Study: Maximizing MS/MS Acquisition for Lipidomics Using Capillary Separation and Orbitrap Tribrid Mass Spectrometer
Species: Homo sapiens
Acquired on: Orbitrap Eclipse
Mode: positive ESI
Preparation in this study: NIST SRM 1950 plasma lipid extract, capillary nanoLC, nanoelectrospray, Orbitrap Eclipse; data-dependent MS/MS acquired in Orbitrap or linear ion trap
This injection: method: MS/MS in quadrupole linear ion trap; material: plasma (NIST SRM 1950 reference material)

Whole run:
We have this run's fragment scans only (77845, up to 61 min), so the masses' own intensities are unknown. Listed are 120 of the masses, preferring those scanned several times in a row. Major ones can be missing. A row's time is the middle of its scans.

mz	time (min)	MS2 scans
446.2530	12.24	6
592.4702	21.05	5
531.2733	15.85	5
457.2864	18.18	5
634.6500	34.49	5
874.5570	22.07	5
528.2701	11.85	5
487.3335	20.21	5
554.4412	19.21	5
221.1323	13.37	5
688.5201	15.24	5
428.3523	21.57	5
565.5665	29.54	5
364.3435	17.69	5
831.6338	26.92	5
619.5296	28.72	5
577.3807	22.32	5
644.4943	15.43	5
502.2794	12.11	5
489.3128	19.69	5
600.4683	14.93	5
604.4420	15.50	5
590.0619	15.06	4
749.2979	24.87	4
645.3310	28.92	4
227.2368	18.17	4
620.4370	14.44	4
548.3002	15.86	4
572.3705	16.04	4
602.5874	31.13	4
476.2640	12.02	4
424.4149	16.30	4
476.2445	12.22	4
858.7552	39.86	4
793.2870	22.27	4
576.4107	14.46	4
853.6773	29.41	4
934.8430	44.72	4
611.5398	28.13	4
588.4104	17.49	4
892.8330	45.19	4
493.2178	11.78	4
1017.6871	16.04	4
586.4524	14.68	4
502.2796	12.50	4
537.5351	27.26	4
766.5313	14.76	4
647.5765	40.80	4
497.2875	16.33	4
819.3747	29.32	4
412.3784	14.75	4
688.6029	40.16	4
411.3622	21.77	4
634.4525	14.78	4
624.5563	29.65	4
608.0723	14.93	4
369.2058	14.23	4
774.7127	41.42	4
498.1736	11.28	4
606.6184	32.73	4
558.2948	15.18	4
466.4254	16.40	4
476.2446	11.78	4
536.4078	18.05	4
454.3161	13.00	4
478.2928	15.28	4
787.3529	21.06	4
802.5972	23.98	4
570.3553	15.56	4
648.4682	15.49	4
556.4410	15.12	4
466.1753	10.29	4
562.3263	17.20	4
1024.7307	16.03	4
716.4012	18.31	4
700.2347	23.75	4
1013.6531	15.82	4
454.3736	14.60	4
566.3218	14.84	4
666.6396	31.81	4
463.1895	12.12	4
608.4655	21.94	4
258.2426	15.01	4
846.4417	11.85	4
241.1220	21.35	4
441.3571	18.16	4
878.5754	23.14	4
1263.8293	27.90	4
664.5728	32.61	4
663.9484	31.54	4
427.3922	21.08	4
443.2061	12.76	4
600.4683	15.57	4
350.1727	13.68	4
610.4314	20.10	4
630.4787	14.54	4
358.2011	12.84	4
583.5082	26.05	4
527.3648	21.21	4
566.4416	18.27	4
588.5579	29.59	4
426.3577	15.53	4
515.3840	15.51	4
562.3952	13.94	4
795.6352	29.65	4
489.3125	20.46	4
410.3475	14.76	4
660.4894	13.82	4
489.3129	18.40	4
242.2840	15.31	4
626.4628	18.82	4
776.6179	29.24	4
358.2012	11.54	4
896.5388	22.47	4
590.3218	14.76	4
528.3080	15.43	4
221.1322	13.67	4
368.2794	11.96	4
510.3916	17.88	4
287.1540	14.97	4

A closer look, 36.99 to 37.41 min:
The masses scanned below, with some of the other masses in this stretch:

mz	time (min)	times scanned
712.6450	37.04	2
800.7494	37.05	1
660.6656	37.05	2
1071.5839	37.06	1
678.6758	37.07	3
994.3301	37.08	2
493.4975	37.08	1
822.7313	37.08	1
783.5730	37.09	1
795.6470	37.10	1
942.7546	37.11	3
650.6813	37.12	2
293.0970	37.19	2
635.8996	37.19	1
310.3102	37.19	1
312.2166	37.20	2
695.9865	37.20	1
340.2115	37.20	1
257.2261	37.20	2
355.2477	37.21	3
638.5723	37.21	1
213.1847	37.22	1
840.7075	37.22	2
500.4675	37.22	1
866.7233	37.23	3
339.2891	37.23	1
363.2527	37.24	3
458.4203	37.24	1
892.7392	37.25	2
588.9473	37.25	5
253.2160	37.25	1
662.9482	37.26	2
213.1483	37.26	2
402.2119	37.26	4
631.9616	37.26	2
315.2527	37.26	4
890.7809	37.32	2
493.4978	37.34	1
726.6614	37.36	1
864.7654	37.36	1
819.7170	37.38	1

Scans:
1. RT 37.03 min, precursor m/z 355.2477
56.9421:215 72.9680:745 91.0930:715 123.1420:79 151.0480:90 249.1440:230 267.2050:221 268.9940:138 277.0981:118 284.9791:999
Reads as siloxane background ion. A better scan would help confirm this.

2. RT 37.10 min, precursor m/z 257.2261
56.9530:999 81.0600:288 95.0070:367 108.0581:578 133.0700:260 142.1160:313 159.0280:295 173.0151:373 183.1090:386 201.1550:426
No formula scored well. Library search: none.

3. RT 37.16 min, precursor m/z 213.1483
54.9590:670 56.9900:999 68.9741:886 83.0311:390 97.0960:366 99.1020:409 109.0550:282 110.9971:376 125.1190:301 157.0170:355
Composition C12H21O3+; not identified further. A better scan would help confirm this. Some main peaks are unassigned, so the spectrum may be mixed.

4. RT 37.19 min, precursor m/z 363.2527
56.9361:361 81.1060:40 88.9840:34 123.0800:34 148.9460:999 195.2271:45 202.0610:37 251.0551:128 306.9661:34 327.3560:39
Composition C22H35O4+; not identified further. A better scan would help confirm this. Some main peaks are unassigned, so the spectrum may be mixed.

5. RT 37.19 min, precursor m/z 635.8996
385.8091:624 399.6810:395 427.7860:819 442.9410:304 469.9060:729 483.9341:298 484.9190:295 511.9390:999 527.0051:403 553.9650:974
Reads as inorganic or metal-containing ion.

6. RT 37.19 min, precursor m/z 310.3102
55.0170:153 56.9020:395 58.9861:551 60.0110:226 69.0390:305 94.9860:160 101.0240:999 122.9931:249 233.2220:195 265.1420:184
Best ion formula, uncertain: C20H40NO+. Some main peaks are unassigned, so the spectrum may be mixed.

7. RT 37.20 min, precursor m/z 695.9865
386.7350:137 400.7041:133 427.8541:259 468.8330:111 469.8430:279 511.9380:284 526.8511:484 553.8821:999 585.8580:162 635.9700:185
Reads as inorganic or metal-containing ion.

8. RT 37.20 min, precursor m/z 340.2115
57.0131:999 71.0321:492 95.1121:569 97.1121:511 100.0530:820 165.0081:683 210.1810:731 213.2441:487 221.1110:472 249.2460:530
Best ion formula, uncertain: C18H30NO5+.

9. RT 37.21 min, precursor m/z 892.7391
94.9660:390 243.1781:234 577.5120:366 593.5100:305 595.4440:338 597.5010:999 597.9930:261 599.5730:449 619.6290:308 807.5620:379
Best ion formula, uncertain: C57H98NO6+. Some main peaks are unassigned, so the spectrum may be mixed.

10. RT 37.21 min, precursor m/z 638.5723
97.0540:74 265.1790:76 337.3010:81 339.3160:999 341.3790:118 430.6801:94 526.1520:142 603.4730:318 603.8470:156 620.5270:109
Best ion formula, uncertain: C39H76NO5+. A better scan would help confirm this.

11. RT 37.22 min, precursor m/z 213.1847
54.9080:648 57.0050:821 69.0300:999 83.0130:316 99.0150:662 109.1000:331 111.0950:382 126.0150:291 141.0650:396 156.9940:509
No formula scored well. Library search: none.

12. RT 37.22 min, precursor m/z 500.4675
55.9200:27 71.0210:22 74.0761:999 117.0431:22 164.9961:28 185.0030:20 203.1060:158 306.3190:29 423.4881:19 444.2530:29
Best ion formula, uncertain: C30H62NO4+. Some main peaks are unassigned, so the spectrum may be mixed.

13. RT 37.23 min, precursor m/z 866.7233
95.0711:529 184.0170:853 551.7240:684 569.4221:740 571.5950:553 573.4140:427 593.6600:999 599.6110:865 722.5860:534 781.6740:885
Composition C55H96NO6+; not identified further.

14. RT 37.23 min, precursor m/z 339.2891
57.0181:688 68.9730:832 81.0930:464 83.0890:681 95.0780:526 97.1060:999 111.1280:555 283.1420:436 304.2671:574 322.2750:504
Best ion formula, uncertain: C21H39O3+. A better scan would help confirm this. Some main peaks are unassigned, so the spectrum may be mixed.

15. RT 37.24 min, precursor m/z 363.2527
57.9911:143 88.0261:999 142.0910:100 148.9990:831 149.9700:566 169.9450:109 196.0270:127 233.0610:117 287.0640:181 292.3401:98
Composition C22H35O4+; not identified further. A better scan would help confirm this. Some main peaks are unassigned, so the spectrum may be mixed.

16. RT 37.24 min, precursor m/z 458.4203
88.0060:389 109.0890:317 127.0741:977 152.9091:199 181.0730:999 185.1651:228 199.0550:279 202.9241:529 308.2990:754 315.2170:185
Best ion formula, uncertain: C27H56NO4+.

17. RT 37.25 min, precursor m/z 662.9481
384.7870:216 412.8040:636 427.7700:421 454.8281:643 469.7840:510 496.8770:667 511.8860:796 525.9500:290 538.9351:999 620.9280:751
Reads as inorganic or metal-containing ion.

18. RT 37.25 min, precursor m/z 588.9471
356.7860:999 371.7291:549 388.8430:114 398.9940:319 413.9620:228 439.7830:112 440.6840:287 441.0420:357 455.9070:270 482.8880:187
Reads as inorganic or metal-containing ion.

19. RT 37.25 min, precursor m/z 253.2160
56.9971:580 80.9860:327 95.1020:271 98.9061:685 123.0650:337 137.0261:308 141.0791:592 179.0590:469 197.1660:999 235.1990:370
No formula scored well. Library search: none.

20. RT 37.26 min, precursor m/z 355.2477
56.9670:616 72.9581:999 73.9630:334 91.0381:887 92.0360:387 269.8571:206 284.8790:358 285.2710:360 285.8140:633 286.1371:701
Best ion formula, uncertain: C20H35O5+. Some main peaks are unassigned, so the spectrum may be mixed.

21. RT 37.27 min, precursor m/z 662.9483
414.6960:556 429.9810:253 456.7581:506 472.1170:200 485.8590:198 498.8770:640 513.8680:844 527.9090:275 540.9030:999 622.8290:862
Reads as inorganic or metal-containing ion.

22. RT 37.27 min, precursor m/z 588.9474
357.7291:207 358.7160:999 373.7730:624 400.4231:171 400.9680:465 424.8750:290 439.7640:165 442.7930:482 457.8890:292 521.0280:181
Reads as inorganic or metal-containing ion.

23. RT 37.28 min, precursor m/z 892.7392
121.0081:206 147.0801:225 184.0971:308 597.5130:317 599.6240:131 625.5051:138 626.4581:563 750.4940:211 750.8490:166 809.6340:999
Best ion formula, uncertain: C57H98NO6+. Some main peaks are unassigned, so the spectrum may be mixed.

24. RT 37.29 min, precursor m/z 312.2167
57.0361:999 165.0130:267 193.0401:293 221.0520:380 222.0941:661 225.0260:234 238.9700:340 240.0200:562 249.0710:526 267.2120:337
Best ion formula, uncertain: C17H30NO4+. Some main peaks are unassigned, so the spectrum may be mixed.

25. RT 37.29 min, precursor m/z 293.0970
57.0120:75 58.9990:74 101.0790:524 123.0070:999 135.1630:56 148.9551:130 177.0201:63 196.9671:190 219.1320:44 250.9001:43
Composition C19H14FO2+; not identified further. A better scan would help confirm this. Some main peaks are unassigned, so the spectrum may be mixed.

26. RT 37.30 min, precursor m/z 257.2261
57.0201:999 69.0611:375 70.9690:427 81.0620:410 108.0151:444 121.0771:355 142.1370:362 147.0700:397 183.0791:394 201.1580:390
No formula scored well. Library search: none.

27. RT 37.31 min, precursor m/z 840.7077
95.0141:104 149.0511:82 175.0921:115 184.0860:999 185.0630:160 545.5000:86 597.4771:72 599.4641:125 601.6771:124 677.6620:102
Best ion formula, uncertain: C53H94NO6+. Some main peaks are unassigned, so the spectrum may be mixed.

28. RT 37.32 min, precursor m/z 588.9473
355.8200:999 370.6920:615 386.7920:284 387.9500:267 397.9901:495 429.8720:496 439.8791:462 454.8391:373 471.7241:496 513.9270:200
Reads as inorganic or metal-containing ion.

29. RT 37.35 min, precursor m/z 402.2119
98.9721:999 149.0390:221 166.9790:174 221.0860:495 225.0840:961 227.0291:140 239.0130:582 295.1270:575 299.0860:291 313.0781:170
Reads as siloxane background ion. A better scan would help confirm this.

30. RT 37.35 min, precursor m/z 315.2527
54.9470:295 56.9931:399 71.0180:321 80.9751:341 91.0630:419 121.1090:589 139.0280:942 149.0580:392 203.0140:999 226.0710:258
Composition C18H35O4+; not identified further. A better scan would help confirm this. Some main peaks are unassigned, so the spectrum may be mixed.

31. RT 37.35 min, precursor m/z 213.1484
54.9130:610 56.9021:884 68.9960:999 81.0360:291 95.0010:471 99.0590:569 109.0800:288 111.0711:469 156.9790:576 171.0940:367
Composition C12H21O3+; not identified further. Some main peaks are unassigned, so the spectrum may be mixed.

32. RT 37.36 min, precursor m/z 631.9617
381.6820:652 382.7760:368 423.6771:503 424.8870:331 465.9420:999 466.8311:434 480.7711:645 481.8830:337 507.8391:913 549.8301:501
Reads as inorganic or metal-containing ion.

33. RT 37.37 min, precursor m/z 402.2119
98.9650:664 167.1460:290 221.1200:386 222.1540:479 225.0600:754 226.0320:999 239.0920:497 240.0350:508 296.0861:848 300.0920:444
Reads as siloxane background ion. A better scan would help confirm this.

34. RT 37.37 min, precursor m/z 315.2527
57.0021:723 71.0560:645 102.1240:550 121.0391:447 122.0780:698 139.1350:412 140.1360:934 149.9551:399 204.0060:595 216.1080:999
Best ion formula, uncertain: C18H35O4+. A better scan would help confirm this. Some main peaks are unassigned, so the spectrum may be mixed.

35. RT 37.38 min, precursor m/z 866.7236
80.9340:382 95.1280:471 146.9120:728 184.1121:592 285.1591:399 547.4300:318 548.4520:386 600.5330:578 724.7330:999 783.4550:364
Composition C55H96NO6+; not identified further. Some main peaks are unassigned, so the spectrum may be mixed.

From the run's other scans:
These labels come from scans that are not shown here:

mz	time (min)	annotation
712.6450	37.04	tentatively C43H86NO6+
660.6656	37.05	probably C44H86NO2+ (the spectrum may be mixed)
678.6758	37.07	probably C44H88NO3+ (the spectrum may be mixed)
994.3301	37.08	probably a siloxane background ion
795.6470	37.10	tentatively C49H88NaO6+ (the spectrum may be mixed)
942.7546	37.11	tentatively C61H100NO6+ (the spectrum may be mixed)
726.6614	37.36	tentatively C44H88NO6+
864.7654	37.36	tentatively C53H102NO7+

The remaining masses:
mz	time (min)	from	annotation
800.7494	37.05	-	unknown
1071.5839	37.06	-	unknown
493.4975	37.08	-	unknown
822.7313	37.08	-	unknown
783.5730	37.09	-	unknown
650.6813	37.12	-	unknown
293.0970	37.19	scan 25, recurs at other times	probably C19H14FO2+ (the spectrum may be mixed) (perhaps background, or a peak's tail)
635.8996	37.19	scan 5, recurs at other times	probably an inorganic or metal-containing ion (perhaps background, or a peak's tail)
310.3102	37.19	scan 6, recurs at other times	tentatively C20H40NO+ (the spectrum may be mixed) (perhaps background, or a peak's tail)
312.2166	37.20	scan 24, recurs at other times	tentatively C17H30NO4+ (the spectrum may be mixed) (perhaps background, or a peak's tail)
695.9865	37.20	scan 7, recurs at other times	probably an inorganic or metal-containing ion (perhaps background, or a peak's tail)
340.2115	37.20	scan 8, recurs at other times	tentatively C18H30NO5+ (perhaps background, or a peak's tail)
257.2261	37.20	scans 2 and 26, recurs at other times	unknown (perhaps background, or a peak's tail)
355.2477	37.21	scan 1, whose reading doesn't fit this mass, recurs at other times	unknown (perhaps background, or a peak's tail)
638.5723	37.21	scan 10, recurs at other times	tentatively C39H76NO5+ (perhaps background, or a peak's tail)
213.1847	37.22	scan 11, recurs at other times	unknown (perhaps background, or a peak's tail)
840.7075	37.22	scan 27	tentatively C53H94NO6+ (the spectrum may be mixed)
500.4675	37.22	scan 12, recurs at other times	tentatively C30H62NO4+ (the spectrum may be mixed) (perhaps background, or a peak's tail)
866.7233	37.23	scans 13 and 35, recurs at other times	probably C55H96NO6+ (perhaps background, or a peak's tail)
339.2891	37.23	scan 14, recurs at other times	tentatively C21H39O3+ (the spectrum may be mixed) (perhaps background, or a peak's tail)
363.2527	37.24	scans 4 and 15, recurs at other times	probably C22H35O4+ (the spectrum may be mixed) (perhaps background, or a peak's tail)
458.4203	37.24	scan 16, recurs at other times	tentatively C27H56NO4+ (perhaps background, or a peak's tail)
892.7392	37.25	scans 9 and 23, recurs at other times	tentatively C57H98NO6+ (the spectrum may be mixed) (perhaps background, or a peak's tail)
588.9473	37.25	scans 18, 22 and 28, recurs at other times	probably an inorganic or metal-containing ion (perhaps background, or a peak's tail)
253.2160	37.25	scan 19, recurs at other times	unknown (perhaps background, or a peak's tail)
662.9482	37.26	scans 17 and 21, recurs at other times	probably an inorganic or metal-containing ion (perhaps background, or a peak's tail)
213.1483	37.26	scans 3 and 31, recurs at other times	probably C12H21O3+ (the spectrum may be mixed) (perhaps background, or a peak's tail)
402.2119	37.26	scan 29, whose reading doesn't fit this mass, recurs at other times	unknown (perhaps background, or a peak's tail)
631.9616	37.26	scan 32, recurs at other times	probably an inorganic or metal-containing ion (perhaps background, or a peak's tail)
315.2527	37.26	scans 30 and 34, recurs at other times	probably C18H35O4+ (the spectrum may be mixed) (perhaps background, or a peak's tail)
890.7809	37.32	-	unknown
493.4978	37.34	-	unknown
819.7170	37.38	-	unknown